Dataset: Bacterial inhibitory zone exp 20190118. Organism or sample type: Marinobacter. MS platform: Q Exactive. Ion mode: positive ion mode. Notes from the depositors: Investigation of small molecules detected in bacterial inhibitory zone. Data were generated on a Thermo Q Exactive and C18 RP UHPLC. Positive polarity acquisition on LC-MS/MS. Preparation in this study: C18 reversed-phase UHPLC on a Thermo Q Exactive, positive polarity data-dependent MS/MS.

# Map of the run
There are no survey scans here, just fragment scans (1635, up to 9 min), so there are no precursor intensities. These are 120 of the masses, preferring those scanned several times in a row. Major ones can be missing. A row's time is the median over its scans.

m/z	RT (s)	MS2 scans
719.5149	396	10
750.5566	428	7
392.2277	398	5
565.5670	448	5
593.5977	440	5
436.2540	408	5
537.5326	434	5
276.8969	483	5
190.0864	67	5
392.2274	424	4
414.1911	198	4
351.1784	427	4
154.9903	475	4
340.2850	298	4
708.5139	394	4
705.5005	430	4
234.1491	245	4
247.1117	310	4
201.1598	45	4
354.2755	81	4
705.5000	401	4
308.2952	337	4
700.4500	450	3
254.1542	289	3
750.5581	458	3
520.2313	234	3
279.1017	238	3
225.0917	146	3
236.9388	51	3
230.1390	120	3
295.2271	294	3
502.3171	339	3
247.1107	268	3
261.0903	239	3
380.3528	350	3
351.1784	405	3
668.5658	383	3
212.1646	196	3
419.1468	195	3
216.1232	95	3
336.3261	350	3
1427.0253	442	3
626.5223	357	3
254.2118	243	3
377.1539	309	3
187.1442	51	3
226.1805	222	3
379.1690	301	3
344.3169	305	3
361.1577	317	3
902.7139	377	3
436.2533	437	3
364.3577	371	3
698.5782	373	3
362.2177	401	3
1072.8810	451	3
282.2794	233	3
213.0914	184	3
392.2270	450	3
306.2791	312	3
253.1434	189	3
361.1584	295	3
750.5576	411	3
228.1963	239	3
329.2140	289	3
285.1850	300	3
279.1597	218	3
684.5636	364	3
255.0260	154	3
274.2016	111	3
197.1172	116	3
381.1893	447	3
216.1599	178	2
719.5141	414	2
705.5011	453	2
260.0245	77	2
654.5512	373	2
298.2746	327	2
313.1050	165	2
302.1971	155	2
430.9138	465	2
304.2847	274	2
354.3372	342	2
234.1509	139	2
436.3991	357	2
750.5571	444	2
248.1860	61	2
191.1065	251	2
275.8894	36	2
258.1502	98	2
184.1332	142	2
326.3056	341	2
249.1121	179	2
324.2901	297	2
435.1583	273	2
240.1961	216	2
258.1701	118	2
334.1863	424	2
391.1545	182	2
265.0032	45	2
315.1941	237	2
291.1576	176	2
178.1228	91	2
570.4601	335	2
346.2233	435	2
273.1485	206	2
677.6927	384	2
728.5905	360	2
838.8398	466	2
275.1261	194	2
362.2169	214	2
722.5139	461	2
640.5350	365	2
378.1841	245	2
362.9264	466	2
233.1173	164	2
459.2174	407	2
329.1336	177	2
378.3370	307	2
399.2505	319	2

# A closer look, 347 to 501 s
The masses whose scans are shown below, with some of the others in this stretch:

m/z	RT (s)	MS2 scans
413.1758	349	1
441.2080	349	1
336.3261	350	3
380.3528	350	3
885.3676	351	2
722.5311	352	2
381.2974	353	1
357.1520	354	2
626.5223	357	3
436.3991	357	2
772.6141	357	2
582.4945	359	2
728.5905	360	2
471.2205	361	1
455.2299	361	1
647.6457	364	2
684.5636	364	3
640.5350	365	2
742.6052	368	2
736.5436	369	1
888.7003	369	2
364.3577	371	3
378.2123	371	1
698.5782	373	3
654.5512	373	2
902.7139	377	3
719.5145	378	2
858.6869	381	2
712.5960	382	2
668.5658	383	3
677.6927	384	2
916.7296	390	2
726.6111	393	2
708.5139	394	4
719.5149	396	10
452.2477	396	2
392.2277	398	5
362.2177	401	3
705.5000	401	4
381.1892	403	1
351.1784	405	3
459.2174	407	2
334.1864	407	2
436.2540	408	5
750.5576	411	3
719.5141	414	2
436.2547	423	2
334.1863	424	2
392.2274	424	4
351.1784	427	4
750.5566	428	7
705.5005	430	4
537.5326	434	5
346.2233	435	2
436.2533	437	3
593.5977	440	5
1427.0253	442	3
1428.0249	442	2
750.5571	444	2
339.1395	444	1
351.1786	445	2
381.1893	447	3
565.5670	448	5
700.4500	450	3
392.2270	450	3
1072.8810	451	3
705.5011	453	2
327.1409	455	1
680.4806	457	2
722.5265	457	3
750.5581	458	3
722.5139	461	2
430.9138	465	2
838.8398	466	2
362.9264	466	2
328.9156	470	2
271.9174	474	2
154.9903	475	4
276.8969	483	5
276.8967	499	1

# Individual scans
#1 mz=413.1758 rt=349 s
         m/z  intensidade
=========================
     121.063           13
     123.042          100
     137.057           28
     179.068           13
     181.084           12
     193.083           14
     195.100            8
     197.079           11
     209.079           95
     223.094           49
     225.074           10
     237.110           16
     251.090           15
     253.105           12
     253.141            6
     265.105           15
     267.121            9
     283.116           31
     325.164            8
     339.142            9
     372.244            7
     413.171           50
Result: Ion C18H30NaO9+, likely [M+Na]+ of C18H30O9; structure open. (p = 0.83).
Peaks:
121.063 C6H10NaO+
123.042 C5H8NaO2+
137.057 C6H10NaO2+
179.068 C8H12NaO3+
181.084 C8H14NaO3+
193.083 C9H14NaO3+
195.100 C9H16NaO3+
197.079 C8H14NaO4+
209.079 C9H14NaO4+
223.094 C10H16NaO4+
225.074 C9H14NaO5+
237.110 C11H18NaO4+
251.090 C11H16NaO5+
253.105 C11H18NaO5+
253.141 C12H22NaO4+
265.105 C12H18NaO5+
267.121 C12H20NaO5+
283.116 C12H20NaO6+
339.142 C15H24NaO7+

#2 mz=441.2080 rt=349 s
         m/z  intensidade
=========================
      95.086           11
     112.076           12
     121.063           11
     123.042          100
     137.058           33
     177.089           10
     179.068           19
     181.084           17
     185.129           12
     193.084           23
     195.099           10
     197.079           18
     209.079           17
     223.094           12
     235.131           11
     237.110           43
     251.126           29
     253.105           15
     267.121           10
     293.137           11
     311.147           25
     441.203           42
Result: Ion C20H34NaO9+, likely [M+Na]+ of C20H34O9; structure open. (p = 0.86).
Peaks:
95.086 C7H11+
121.063 C6H10NaO+
123.042 C5H8NaO2+
137.058 C6H10NaO2+
177.089 C9H14NaO2+
179.068 C8H12NaO3+
181.084 C8H14NaO3+
193.084 C9H14NaO3+
195.099 C9H16NaO3+
197.079 C8H14NaO4+
209.079 C9H14NaO4+
223.094 C10H16NaO4+
235.131 C12H20NaO3+
237.110 C11H18NaO4+
251.126 C12H20NaO4+
253.105 C11H18NaO5+
267.121 C12H20NaO5+
293.137 C14H22NaO5+
311.147 C14H24NaO6+

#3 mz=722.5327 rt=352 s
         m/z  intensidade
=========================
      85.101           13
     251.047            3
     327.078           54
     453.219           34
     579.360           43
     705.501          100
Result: Tentative composition C45H73NO4P+. (p = 0.51).
Peaks:
85.101 C6H13+
327.078 C18H16O4P+
453.219 C27H34O4P+
579.360 C36H52O4P+
705.501 C45H70O4P+
Possible structures for C45H69O4P [M+NH4]+ (probability):
tris(4-nonylphenyl) phosphate, CCCCCCCCCc1ccc(OP(=O)(Oc2ccc(CCCCCCCCC)cc2)Oc2ccc(CCCCCCCCC)cc2)cc1 0.20
tris(2-nonylphenyl) phosphate, CCCCCCCCCc1ccccc1OP(=O)(Oc1ccccc1CCCCCCCCC)Oc1ccccc1CCCCCCCCC 0.05
(3-nonylphenyl) bis(4-nonylphenyl) phosphate, CCCCCCCCCc1ccc(OP(=O)(Oc2ccc(CCCCCCCCC)cc2)Oc2cccc(CCCCCCCCC)c2)cc1 0.03
CC(C)CCCCCCc1ccc(OP(=O)(Oc2ccc(CCCCCCC(C)C)cc2)Oc2ccc(CCCCCCC(C)C)cc2)cc1 (in silico) 0.03
something else 0.69

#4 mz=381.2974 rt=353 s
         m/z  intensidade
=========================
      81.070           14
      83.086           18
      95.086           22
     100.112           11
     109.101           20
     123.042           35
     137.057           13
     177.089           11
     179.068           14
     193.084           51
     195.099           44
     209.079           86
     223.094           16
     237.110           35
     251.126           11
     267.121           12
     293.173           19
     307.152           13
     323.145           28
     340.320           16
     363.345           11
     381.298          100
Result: Fragments with one fitting formula: 109.101 C8H13+, 100.112 C6H14N+, 95.086 C7H11+, 83.086 C6H11+, 81.070 C6H9+. No formula scored well. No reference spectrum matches.

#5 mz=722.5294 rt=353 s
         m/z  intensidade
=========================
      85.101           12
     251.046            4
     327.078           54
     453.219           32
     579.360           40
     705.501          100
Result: Tentative composition C45H73NO4P+. (p = 0.51).
Peaks:
85.101 C6H13+
251.046 C12H12O4P+
327.078 C18H16O4P+
453.219 C27H34O4P+
579.360 C36H52O4P+
705.501 C45H70O4P+
Possible structures for C45H69O4P [M+NH4]+ (probability):
tris(4-nonylphenyl) phosphate, CCCCCCCCCc1ccc(OP(=O)(Oc2ccc(CCCCCCCCC)cc2)Oc2ccc(CCCCCCCCC)cc2)cc1 0.20
tris(2-nonylphenyl) phosphate, CCCCCCCCCc1ccccc1OP(=O)(Oc1ccccc1CCCCCCCCC)Oc1ccccc1CCCCCCCCC 0.05
(3-nonylphenyl) bis(4-nonylphenyl) phosphate, CCCCCCCCCc1ccc(OP(=O)(Oc2ccc(CCCCCCCCC)cc2)Oc2cccc(CCCCCCCCC)c2)cc1 0.03
CC(C)CCCCCCc1ccc(OP(=O)(Oc2ccc(CCCCCCC(C)C)cc2)Oc2ccc(CCCCCCC(C)C)cc2)cc1 (in silico) 0.03
something else 0.69

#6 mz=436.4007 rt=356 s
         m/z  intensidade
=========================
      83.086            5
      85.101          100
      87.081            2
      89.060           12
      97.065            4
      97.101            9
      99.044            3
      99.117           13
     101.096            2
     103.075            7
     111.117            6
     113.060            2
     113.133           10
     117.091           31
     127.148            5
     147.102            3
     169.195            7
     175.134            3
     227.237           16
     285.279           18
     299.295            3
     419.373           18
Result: Tentatively 2-[2-[2-(2-hexadecoxyethoxy)ethoxy]ethoxy]ethanol, CCCCCCCCCCCCCCCCOCCOCCOCCOCCO or a related isomer (C24H50O5, [M+NH4]+). (p = 0.52). Class: Organooxygen compounds.
Peaks:
83.086 C6H11+
85.101 C6H13+
97.101 C7H13+
99.117 C7H15+
103.075 C5H11O2+
111.117 C8H15+
113.133 C8H17+
117.091 C6H13O2+
127.148 C9H19+
169.195 C12H25+
227.237 C15H31O+
419.373 C24H51O5+
Possible structures for C24H50O5 [M+NH4]+ (probability):
2-[2-[2-(2-hexadecoxyethoxy)ethoxy]ethoxy]ethanol, CCCCCCCCCCCCCCCCOCCOCCOCCOCCO 0.43
CCCCCCCCCCCCOCC(C)OCC(C)OCC(C)OCC(C)O 0.08
CCCCCCCCCCCCCCCOCC(C)OCCOCCOCCO (in silico) 0.03
something else 0.46

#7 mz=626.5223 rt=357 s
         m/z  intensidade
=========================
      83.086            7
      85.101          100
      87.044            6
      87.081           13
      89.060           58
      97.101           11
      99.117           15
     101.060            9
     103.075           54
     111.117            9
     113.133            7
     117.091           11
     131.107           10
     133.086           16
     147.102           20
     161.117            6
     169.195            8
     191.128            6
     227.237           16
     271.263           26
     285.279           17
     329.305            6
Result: Tentatively CCCCCCCCCCCCOCC(C)OCC(C)OCC(C)OCC(C)OCC(C)OCCOCCOCCO or a related isomer (C33H68O9, [M+NH4]+). (p = 0.52). Class: Organooxygen compounds.
Peaks:
83.086 C6H11+
85.101 C6H13+
87.044 C4H7O2+
87.081 C5H11O+
97.101 C7H13+
99.117 C7H15+
101.060 C5H9O2+
103.075 C5H11O2+
111.117 C8H15+
113.133 C8H17+
117.091 C6H13O2+
131.107 C7H15O2+
147.102 C7H15O3+
161.117 C8H17O3+
169.195 C12H25+
191.128 C9H19O4+
227.237 C15H31O+
271.263 C17H35O2+
285.279 C18H37O2+
329.305 C20H41O3+
Possible structures for C33H68O9 [M+NH4]+ (probability):
CCCCCCCCCCCCOCC(C)OCC(C)OCC(C)OCC(C)OCC(C)OCCOCCOCCO 0.27
something else 0.73

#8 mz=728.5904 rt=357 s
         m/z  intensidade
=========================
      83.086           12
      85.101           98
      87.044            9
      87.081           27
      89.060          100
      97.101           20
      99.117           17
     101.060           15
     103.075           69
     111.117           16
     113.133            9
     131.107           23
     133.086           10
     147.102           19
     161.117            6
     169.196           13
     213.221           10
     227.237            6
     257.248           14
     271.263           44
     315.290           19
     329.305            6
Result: Tentatively CCCCCCCCCCCCOCC(C)OCC(C)OCC(C)OCC(C)OCC(C)OCC(C)OCCOCCOCCOCCO or a related isomer (C38H78O11, [M+NH4]+). (p = 0.51). Class: Organooxygen compounds.
Peaks:
83.086 C6H11+
85.101 C6H13+
87.044 C4H7O2+
87.081 C5H11O+
97.101 C7H13+
99.117 C7H15+
101.060 C5H9O2+
103.075 C5H11O2+
111.117 C8H15+
113.133 C8H17+
131.107 C7H15O2+
147.102 C7H15O3+
161.117 C8H17O3+
169.196 C12H25+
213.221 C14H29O+
227.237 C15H31O+
257.248 C16H33O2+
271.263 C17H35O2+
315.290 C19H39O3+
329.305 C20H41O3+

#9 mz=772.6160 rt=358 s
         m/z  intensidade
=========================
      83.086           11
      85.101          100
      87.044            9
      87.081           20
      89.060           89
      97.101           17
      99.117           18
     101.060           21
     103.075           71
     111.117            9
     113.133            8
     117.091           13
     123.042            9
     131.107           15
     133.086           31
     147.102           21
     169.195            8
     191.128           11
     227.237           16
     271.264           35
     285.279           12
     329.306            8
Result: Tentative composition C40H86NO12+. (p = 0.67).
Peaks:
83.086 C6H11+
85.101 C6H13+
87.044 C4H7O2+
87.081 C5H11O+
89.060 C4H9O2+
97.101 C7H13+
99.117 C7H15+
101.060 C5H9O2+
103.075 C5H11O2+
111.117 C8H15+
113.133 C8H17+
117.091 C6H13O2+
131.107 C7H15O2+
133.086 C6H13O3+
147.102 C7H15O3+
169.195 C12H25+
191.128 C9H19O4+
227.237 C15H31O+
271.264 C17H35O2+
285.279 C18H37O2+
329.306 C20H41O3+
Possible structures for C40H82O12 [M+NH4]+ (probability):
CCCCCCCCCCCCOCC(C)OCC(C)OCC(C)OCC(C)OCC(C)OCC(C)OCCOCCOCCOCCOCCO 0.22
something else 0.78

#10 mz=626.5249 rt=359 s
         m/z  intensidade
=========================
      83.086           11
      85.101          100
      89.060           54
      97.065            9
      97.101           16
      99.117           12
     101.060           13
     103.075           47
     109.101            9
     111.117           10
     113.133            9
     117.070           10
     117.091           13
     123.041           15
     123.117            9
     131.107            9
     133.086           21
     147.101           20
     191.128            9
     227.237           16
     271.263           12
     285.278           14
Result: Tentatively CCCCCCCCCCCCOCC(C)OCC(C)OCC(C)OCC(C)OCC(C)OCCOCCOCCO or a related isomer (C33H68O9, [M+NH4]+). (p = 0.52).
Peaks:
83.086 C6H11+
85.101 C6H13+
97.065 C6H9O+
97.101 C7H13+
99.117 C7H15+
101.060 C5H9O2+
103.075 C5H11O2+
109.101 C8H13+
111.117 C8H15+
113.133 C8H17+
117.070 C9H9+
117.091 C6H13O2+
123.117 C9H15+
131.107 C7H15O2+
147.101 C7H15O3+
191.128 C9H19O4+
227.237 C15H31O+
271.263 C17H35O2+
285.278 C18H37O2+
Possible structures for C33H68O9 [M+NH4]+ (probability):
CCCCCCCCCCCCOCC(C)OCC(C)OCC(C)OCC(C)OCC(C)OCCOCCOCCO 0.27
something else 0.73

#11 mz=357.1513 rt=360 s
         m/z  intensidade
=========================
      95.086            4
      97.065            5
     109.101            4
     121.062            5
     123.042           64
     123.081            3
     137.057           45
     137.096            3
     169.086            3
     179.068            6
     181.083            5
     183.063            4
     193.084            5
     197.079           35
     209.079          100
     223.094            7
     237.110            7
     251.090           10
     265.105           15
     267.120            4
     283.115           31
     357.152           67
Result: Ion C15H26NaO8+, likely [M+Na]+ of C15H26O8; structure open. (p = 0.84).
Peaks:
95.086 C7H11+
97.065 C6H9O+
109.101 C8H13+
121.062 C6H10NaO+
123.042 C5H8NaO2+
137.057 C6H10NaO2+
179.068 C8H12NaO3+
181.083 C8H14NaO3+
183.063 C7H12NaO4+
193.084 C9H14NaO3+
197.079 C8H14NaO4+
209.079 C9H14NaO4+
223.094 C10H16NaO4+
237.110 C11H18NaO4+
251.090 C11H16NaO5+
265.105 C12H18NaO5+
283.115 C12H20NaO6+
357.152 precursor

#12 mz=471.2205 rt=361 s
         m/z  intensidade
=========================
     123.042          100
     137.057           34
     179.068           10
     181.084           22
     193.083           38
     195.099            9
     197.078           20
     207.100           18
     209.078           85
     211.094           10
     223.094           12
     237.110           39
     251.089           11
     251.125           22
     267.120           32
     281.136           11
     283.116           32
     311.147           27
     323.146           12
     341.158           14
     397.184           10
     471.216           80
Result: Ranked ion formulas (unconfirmed): C21H36NaO10+ 0.31. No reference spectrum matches.

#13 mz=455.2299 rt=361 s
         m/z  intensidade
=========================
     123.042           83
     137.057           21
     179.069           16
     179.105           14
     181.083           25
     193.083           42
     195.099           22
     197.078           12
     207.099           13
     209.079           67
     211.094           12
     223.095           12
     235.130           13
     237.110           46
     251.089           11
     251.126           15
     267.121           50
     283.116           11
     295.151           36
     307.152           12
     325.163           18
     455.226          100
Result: No formula scored well. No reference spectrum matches.

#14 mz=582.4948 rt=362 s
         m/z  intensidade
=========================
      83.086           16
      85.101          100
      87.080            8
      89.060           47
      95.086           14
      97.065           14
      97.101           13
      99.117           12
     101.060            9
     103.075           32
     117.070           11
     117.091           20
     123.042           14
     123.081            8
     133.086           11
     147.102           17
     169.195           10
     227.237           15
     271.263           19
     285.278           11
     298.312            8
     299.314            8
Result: Tentatively CCCCCCCCCCCCOCC(C)OCC(C)OCC(C)OCC(C)OCC(C)OCCOCCO or a related isomer (C31H64O8, [M+NH4]+). (p = 0.51). Class: Organooxygen compounds.
Peaks:
83.086 C6H11+
85.101 C6H13+
87.080 C5H11O+
95.086 C7H11+
97.065 C6H9O+
97.101 C7H13+
99.117 C7H15+
101.060 C5H9O2+
103.075 C5H11O2+
117.070 C9H9+
117.091 C6H13O2+
123.081 C8H11O+
147.102 C7H15O3+
169.195 C12H25+
227.237 C15H31O+
271.263 C17H35O2+
285.278 C18H37O2+
298.312 C19H40NO+
Possible structures for C31H64O8 [M+NH4]+ (probability):
CCCCCCCCCCCCOCC(C)OCC(C)OCC(C)OCC(C)OCC(C)OCCOCCO 0.35
something else 0.65

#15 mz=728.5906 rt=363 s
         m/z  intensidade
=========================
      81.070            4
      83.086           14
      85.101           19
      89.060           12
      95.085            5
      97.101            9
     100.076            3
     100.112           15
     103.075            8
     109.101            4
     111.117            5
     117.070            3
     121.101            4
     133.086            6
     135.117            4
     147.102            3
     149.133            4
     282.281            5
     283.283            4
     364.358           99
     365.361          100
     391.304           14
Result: Tentative composition C38H82NO11+. A better scan would help confirm this. (p = 0.82).
Peaks:
83.086 C6H11+
85.101 C6H13+
95.085 C7H11+
97.101 C7H13+
103.075 C5H11O2+
111.117 C8H15+
121.101 C9H13+
282.281 C18H36NO+
364.358 C24H46NO+
391.304 C21H43O6+

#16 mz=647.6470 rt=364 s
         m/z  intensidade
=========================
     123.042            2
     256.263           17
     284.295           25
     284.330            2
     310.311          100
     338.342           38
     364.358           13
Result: Tentative composition C42H83N2O2+. (p = 0.83).
Peaks:
256.263 C16H34NO+
284.295 C18H38NO+
310.311 C20H40NO+
338.342 C22H44NO+
364.358 C24H46NO+

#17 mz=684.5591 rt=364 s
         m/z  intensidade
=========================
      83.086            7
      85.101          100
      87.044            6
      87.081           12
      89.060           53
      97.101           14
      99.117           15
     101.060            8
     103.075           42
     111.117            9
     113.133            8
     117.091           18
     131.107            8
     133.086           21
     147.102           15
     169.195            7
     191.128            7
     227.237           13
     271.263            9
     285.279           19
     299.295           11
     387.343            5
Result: Ion C36H78NO10+, likely [M+NH4]+ of C36H74O10; structure open. (p = 0.99). Class: Organooxygen compounds.
Peaks:
83.086 C6H11+
85.101 C6H13+
87.044 C4H7O2+
87.081 C5H11O+
97.101 C7H13+
99.117 C7H15+
101.060 C5H9O2+
103.075 C5H11O2+
111.117 C8H15+
113.133 C8H17+
117.091 C6H13O2+
131.107 C7H15O2+
147.102 C7H15O3+
169.195 C12H25+
191.128 C9H19O4+
227.237 C15H31O+
271.263 C17H35O2+
285.279 C18H37O2+
299.295 C19H39O2+
Possible structures for C36H74O10 [M+NH4]+ (probability):
CCCCCCCCCCCCOCC(C)OCC(C)OCC(C)OCC(C)OCC(C)OCC(C)OCCOCCOCCO 0.27
something else 0.73

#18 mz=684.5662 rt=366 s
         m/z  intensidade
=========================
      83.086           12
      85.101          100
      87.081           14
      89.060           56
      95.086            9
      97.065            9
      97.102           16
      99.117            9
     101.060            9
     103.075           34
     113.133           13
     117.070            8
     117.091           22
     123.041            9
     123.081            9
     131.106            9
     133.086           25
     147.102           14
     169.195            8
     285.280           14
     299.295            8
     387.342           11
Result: Ion C36H78NO10+, likely [M+NH4]+ of C36H74O10; structure open. (p = 0.97). Class: Organooxygen compounds.
Peaks:
83.086 C6H11+
85.101 C6H13+
87.081 C5H11O+
95.086 C7H11+
97.065 C6H9O+
97.102 C7H13+
99.117 C7H15+
101.060 C5H9O2+
103.075 C5H11O2+
113.133 C8H17+
117.070 C9H9+
117.091 C6H13O2+
123.081 C8H11O+
131.106 C7H15O2+
147.102 C7H15O3+
169.195 C12H25+
285.280 C18H37O2+
299.295 C19H39O2+
Possible structures for C36H74O10 [M+NH4]+ (probability):
CCCCCCCCCCCCOCC(C)OCC(C)OCC(C)OCC(C)OCC(C)OCC(C)OCCOCCOCCO 0.27
something else 0.73

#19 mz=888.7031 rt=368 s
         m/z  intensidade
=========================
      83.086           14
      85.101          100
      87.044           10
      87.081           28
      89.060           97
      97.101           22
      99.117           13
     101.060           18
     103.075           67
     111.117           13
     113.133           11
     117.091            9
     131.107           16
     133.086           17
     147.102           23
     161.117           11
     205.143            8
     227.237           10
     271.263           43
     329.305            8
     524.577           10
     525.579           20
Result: Ion C46H98NO14+, likely [M+NH4]+ of C46H94O14; structure open. (p = 0.75).
Peaks:
83.086 C6H11+
85.101 C6H13+
87.044 C4H7O2+
87.081 C5H11O+
89.060 C4H9O2+
97.101 C7H13+
99.117 C7H15+
101.060 C5H9O2+
103.075 C5H11O2+
111.117 C8H15+
113.133 C8H17+
117.091 C6H13O2+
131.107 C7H15O2+
133.086 C6H13O3+
147.102 C7H15O3+
161.117 C8H17O3+
205.143 C10H21O4+
227.237 C15H31O+
271.263 C17H35O2+
329.305 C20H41O3+
524.577 C35H74NO+

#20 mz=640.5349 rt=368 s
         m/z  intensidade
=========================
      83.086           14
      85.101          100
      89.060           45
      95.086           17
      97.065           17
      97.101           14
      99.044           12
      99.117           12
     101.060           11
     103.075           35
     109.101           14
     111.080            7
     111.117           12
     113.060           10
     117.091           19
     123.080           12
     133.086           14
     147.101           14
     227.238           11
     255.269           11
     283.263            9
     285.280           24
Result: Ion C34H74NO9+, likely [M+NH4]+ of C34H70O9; structure open. A better scan would help confirm this. (p = 0.87).
Peaks:
83.086 C6H11+
85.101 C6H13+
95.086 C7H11+
97.065 C6H9O+
97.101 C7H13+
99.044 C5H7O2+
99.117 C7H15+
101.060 C5H9O2+
103.075 C5H11O2+
109.101 C8H13+
111.080 C7H11O+
111.117 C8H15+
113.060 C6H9O2+
117.091 C6H13O2+
123.080 C8H11O+
147.101 C7H15O3+
227.238 C15H31O+
255.269 C17H35O+
283.263 C18H35O2+
285.280 C18H37O2+
Possible structures for C34H70O9 [M+NH4]+ (probability):
CCCCCCCCCCCCOCC(C)OCC(C)OCC(C)OCC(C)OCC(C)OCC(C)OCCOCCO 0.43
something else 0.57

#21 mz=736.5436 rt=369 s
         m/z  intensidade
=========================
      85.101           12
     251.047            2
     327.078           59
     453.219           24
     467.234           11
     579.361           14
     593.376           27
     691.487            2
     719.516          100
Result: Precursor loses NH3 to 719.516. Fragments with one fitting formula: 85.101 C6H13+. Ranked ion formulas (unconfirmed): C39H75N3NaO8+ 0.16; C46H75NO4P+ 0.12. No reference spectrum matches.

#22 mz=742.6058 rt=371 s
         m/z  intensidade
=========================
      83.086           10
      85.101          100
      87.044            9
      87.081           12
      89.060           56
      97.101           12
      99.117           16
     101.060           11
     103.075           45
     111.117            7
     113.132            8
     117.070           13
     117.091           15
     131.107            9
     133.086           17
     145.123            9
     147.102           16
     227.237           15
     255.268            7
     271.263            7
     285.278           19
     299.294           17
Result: Tentatively CCCCCCCCCCCCCCCCOCC(C)OCC(C)OCC(C)OCCOCCOCCOCCOCCOCCOCCO or a related isomer (C39H80O11, [M+NH4]+). (p = 0.51). Class: Organooxygen compounds.
Peaks:
83.086 C6H11+
85.101 C6H13+
87.044 C4H7O2+
87.081 C5H11O+
97.101 C7H13+
99.117 C7H15+
101.060 C5H9O2+
103.075 C5H11O2+
111.117 C8H15+
113.132 C8H17+
117.070 C9H9+
117.091 C6H13O2+
131.107 C7H15O2+
145.123 C8H17O2+
147.102 C7H15O3+
227.237 C15H31O+
255.268 C17H35O+
271.263 C17H35O2+
285.278 C18H37O2+
299.294 C19H39O2+

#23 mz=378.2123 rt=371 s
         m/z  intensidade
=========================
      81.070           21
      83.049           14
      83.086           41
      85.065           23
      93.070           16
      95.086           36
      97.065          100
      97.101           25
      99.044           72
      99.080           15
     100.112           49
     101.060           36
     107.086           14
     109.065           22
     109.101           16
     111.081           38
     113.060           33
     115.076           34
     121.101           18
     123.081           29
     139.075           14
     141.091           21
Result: Tentative composition C17H32NO8+. (p = 0.64).
Peaks:
81.070 C6H9+
83.049 C5H7O+
83.086 C6H11+
85.065 C5H9O+
93.070 C7H9+
95.086 C7H11+
97.065 C6H9O+
97.101 C7H13+
99.044 C5H7O2+
99.080 C6H11O+
101.060 C5H9O2+
107.086 C8H11+
109.065 C7H9O+
109.101 C8H13+
111.081 C7H11O+
113.060 C6H9O2+
115.076 C6H11O2+
121.101 C9H13+
123.081 C8H11O+
139.075 C8H11O2+
141.091 C8H13O2+

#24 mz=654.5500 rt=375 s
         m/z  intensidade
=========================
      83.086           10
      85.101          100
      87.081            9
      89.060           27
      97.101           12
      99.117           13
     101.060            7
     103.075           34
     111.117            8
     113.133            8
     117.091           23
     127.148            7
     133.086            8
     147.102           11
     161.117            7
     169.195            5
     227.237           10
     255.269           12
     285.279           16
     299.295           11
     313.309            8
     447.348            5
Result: Ion C35H76NO9+, likely [M+NH4]+ of C35H72O9; structure open. (p = 0.95). Class: Organooxygen compounds.
Peaks:
83.086 C6H11+
85.101 C6H13+
87.081 C5H11O+
97.101 C7H13+
99.117 C7H15+
101.060 C5H9O2+
103.075 C5H11O2+
111.117 C8H15+
113.133 C8H17+
117.091 C6H13O2+
127.148 C9H19+
147.102 C7H15O3+
161.117 C8H17O3+
169.195 C12H25+
227.237 C15H31O+
255.269 C17H35O+
285.279 C18H37O2+
299.295 C19H39O2+
313.309 C20H41O2+
Possible structures for C35H72O9 [M+NH4]+ (probability):
CCCCCCCCCCCCCCOCC(C)OCC(C)OCC(C)OCC(C)OCC(C)OCCOCCOCCO 0.12
CCCCCCCCCCCCCOCC(C)OCC(C)OCC(C)OCC(C)OCC(C)OCC(C)OCCOCCO 0.05
something else 0.83

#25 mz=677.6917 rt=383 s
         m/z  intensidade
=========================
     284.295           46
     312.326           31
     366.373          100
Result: Ranked ion formulas (unconfirmed): C44H89N2O2+ 0.75. The first would be C44H88N2O2 as [M+H]+. If C44H89N2O2+: assigned product ions: 366.373 C24H48NO+, 312.326 C20H42NO+, 284.295 C18H38NO+. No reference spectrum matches.

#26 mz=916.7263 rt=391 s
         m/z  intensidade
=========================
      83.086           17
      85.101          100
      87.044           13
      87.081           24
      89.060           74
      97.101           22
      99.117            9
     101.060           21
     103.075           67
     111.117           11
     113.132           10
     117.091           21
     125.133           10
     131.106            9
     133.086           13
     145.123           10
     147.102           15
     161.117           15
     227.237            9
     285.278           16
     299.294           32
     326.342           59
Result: Fragments with one fitting formula: 147.102 C7H15O3+, 145.123 C8H17O2+, 133.086 C6H13O3+, 125.133 C9H17+, 113.132 C8H17+, 111.117 C8H15+, 99.117 C7H15+, 97.101 C7H13+, 89.060 C4H9O2+, 87.081 C5H11O+, 87.044 C4H7O2+, 85.101 C6H13+, 83.086 C6H11+. Possible markers: 89.060 (polyethylene glycol unit). No formula scored well. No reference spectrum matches.

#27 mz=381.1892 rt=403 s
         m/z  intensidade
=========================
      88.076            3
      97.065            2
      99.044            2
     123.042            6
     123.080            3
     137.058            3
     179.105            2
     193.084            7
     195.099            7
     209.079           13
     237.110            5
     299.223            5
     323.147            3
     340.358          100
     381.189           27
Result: Ion C18H30NaO7+, likely [M+Na]+ of C18H30O7; structure open. Much of the strong signal is not assigned to this ion.

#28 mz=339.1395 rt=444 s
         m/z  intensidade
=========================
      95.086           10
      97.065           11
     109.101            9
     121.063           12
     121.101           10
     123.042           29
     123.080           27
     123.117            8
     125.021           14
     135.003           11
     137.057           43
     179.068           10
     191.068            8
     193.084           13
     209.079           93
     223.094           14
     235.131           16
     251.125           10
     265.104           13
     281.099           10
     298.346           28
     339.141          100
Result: Ion C15H24NaO7+, likely [M+Na]+ of C15H24O7; structure open. (p = 0.87).
Peaks:
95.086 C7H11+
97.065 C6H9O+
109.101 C8H13+
121.063 C6H10NaO+
121.101 C9H13+
123.042 C5H8NaO2+
123.080 C8H11O+
123.117 C9H15+
125.021 C4H6NaO3+
137.057 C6H10NaO2+
179.068 C8H12NaO3+
191.068 C9H12NaO3+
193.084 C9H14NaO3+
209.079 C9H14NaO4+
223.094 C10H16NaO4+
235.131 C12H20NaO3+
251.125 C12H20NaO4+
265.104 C12H18NaO5+
281.099 C12H18NaO6+
339.141 precursor

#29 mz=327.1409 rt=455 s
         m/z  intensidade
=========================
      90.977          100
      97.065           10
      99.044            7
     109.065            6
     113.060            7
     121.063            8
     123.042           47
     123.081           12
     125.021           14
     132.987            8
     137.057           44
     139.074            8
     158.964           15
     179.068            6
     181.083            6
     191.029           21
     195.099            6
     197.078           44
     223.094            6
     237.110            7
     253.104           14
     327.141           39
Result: Ion C14H24NaO7+, likely [M+Na]+ of C14H24O7; structure open. (p = 0.87).
Peaks:
97.065 C6H9O+
99.044 C5H7O2+
109.065 C7H9O+
113.060 C6H9O2+
121.063 C6H10NaO+
123.042 C5H8NaO2+
123.081 C8H11O+
125.021 C4H6NaO3+
137.057 C6H10NaO2+
139.074 C6H12NaO2+
179.068 C8H12NaO3+
181.083 C8H14NaO3+
195.099 C9H16NaO3+
197.078 C8H14NaO4+
223.094 C10H16NaO4+
237.110 C11H18NaO4+
253.104 C11H18NaO5+
327.141 precursor

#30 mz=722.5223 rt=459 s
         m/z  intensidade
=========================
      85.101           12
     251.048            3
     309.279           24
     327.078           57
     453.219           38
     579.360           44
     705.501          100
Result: Tentative composition C45H73NO4P+. (p = 0.51).
Peaks:
85.101 C6H13+
327.078 C18H16O4P+
453.219 C27H34O4P+
579.360 C36H52O4P+
705.501 C45H70O4P+
Possible structures for C45H69O4P [M+NH4]+ (probability):
tris(4-nonylphenyl) phosphate, CCCCCCCCCc1ccc(OP(=O)(Oc2ccc(CCCCCCCCC)cc2)Oc2ccc(CCCCCCCCC)cc2)cc1 0.20
tris(2-nonylphenyl) phosphate, CCCCCCCCCc1ccccc1OP(=O)(Oc1ccccc1CCCCCCCCC)Oc1ccccc1CCCCCCCCC 0.05
(3-nonylphenyl) bis(4-nonylphenyl) phosphate, CCCCCCCCCc1ccc(OP(=O)(Oc2ccc(CCCCCCCCC)cc2)Oc2cccc(CCCCCCCCC)c2)cc1 0.03
CC(C)CCCCCCc1ccc(OP(=O)(Oc2ccc(CCCCCCC(C)C)cc2)Oc2ccc(CCCCCCC(C)C)cc2)cc1 (in silico) 0.03
something else 0.69

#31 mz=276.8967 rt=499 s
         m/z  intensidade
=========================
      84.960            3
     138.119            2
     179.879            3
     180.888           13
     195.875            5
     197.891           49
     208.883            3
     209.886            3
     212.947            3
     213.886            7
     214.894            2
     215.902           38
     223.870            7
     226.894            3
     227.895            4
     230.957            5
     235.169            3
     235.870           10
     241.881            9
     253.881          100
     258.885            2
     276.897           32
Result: Likely inorganic or metal-containing ion. (p = 0.80)

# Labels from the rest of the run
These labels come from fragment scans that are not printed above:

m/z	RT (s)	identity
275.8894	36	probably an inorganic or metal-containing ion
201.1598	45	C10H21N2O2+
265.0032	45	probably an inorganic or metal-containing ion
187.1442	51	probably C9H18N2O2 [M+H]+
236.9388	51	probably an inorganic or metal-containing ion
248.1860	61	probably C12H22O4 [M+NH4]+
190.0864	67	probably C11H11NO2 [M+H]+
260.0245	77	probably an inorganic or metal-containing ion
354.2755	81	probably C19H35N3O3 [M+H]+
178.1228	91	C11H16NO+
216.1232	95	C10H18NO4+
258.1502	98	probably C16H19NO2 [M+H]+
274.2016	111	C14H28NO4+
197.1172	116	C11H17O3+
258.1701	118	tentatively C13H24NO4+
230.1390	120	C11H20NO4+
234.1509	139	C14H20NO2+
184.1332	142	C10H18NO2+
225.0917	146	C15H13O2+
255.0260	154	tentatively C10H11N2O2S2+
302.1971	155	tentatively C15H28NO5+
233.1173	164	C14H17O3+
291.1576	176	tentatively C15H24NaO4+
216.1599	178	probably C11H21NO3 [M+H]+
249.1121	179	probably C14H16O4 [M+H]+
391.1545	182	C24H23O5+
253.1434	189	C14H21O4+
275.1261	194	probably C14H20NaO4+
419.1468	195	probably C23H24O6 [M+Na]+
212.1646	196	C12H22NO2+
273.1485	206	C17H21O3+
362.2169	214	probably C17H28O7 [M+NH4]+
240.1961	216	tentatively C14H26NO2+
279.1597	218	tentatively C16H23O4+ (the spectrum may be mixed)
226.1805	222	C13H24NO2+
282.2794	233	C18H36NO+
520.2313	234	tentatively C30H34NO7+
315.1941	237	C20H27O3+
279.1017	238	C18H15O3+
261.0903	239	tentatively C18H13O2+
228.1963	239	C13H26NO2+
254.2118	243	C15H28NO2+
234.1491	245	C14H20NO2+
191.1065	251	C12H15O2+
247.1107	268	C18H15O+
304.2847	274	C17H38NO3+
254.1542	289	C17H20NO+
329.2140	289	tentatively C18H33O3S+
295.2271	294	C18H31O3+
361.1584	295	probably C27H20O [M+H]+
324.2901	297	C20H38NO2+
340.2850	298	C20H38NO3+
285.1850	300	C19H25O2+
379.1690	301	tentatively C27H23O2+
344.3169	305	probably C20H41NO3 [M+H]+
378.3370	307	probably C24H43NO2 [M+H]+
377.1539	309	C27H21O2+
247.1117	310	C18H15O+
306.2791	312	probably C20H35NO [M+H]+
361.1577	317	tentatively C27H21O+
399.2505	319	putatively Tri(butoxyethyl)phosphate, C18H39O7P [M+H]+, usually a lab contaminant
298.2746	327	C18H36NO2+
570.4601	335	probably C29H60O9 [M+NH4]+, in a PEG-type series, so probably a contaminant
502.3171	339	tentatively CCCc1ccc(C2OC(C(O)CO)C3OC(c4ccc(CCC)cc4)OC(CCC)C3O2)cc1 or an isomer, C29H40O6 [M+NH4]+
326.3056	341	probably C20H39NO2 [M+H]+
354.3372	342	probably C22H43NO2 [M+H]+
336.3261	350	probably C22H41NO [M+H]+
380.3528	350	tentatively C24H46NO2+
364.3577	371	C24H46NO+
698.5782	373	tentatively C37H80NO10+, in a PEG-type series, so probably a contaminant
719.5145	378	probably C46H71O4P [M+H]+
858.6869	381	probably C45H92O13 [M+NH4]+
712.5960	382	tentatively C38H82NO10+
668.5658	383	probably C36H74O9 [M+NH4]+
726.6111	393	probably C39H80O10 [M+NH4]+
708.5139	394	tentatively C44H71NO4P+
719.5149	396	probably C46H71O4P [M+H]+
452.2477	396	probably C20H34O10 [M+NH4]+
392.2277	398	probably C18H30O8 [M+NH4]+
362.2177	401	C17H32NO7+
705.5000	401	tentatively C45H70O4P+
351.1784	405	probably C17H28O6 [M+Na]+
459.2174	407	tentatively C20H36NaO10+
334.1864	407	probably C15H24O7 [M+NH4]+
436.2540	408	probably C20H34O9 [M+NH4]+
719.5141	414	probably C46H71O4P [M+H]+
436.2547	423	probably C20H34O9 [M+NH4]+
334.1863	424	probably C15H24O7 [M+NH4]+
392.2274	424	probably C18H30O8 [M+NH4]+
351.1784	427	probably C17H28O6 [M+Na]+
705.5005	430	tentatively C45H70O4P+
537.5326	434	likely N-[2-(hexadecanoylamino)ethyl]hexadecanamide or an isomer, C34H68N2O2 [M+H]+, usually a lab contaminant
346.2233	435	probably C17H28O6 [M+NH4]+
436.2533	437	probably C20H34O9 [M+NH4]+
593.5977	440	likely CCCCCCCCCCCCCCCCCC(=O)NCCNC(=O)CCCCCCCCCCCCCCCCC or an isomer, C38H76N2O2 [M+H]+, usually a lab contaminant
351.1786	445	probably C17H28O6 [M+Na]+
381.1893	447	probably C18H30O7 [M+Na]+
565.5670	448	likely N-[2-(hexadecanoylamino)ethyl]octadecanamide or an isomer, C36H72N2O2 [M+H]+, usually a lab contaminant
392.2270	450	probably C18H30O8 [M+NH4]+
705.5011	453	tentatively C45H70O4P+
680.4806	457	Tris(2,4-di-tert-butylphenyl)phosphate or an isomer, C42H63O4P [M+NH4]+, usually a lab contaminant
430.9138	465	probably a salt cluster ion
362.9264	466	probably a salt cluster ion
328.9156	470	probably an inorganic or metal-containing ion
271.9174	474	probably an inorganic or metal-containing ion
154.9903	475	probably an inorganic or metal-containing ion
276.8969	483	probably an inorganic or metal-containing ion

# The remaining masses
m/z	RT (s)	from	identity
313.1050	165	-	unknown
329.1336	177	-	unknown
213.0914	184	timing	probably [M+H-2H2O]+ of the molecule that gives 249.1121 (C14H16O4)
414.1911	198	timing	probably [M+NH4]+ of the molecule that gives 419.1468 (C23H24O6)
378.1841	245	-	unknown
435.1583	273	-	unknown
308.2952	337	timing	probably [M+H-H2O]+ of the molecule that gives 326.3056 (C20H39NO2)
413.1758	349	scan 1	probably C18H30O9 [M+Na]+
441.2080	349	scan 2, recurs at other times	probably C20H34O9 [M+Na]+ (perhaps background, or a peak's tail)
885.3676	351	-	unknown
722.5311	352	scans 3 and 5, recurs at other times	tentatively C45H73NO4P+ (perhaps background, or a peak's tail)
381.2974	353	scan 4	unknown
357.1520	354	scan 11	probably C15H26O8 [M+Na]+
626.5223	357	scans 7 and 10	tentatively CCCCCCCCCCCCOCC(C)OCC(C)OCC(C)OCC(C)OCC(C)OCCOCCOCCO or an isomer, C33H68O9 [M+NH4]+, usually a lab contaminant
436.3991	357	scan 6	tentatively 2-[2-[2-(2-hexadecoxyethoxy)ethoxy]ethoxy]ethanol or an isomer, C24H50O5 [M+NH4]+, usually a lab contaminant
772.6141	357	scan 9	tentatively C40H86NO12+
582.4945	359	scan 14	tentatively CCCCCCCCCCCCOCC(C)OCC(C)OCC(C)OCC(C)OCC(C)OCCOCCO or an isomer, C31H64O8 [M+NH4]+, usually a lab contaminant
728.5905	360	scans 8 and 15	tentatively CCCCCCCCCCCCOCC(C)OCC(C)OCC(C)OCC(C)OCC(C)OCC(C)OCCOCCOCCOCCO or an isomer, C38H78O11 [M+NH4]+, usually a lab contaminant
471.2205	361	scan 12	unknown
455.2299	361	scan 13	unknown
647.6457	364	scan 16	tentatively C42H83N2O2+
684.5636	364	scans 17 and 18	probably C36H74O10 [M+NH4]+
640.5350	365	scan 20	probably C34H70O9 [M+NH4]+
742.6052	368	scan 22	tentatively CCCCCCCCCCCCCCCCOCC(C)OCC(C)OCC(C)OCCOCCOCCOCCOCCOCCOCCO or an isomer, C39H80O11 [M+NH4]+, usually a lab contaminant
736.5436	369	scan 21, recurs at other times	unknown (perhaps background, or a peak's tail)
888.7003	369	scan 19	probably C46H94O14 [M+NH4]+
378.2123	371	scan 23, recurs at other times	tentatively C17H32NO8+ (perhaps background, or a peak's tail)
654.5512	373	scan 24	probably C35H72O9 [M+NH4]+, in a PEG-type series, so probably a contaminant
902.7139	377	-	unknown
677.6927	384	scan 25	unknown
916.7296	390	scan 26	unknown
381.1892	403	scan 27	probably C18H30O7 [M+Na]+ (the spectrum may be mixed)
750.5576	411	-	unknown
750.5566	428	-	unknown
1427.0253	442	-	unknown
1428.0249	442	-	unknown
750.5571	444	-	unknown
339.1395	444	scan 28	probably C15H24O7 [M+Na]+
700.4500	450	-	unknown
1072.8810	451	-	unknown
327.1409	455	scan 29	probably C14H24O7 [M+Na]+
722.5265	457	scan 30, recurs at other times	tentatively C45H73NO4P+ (perhaps background, or a peak's tail)
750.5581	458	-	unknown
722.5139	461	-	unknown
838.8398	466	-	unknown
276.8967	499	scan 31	probably an inorganic or metal-containing ion

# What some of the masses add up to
- At 179 s, 2 masses probably come from one molecule, C14H16O4: 249.1121 [M+H]+ and 213.0914 [M+H-2H2O]+.
- At 195 s, 2 masses probably come from one molecule, C23H24O6: 419.1468 [M+Na]+ and 414.1911 [M+NH4]+.
- At 341 s, 2 masses probably come from one molecule, C20H39NO2: 326.3056 [M+H]+ and 308.2952 [M+H-H2O]+.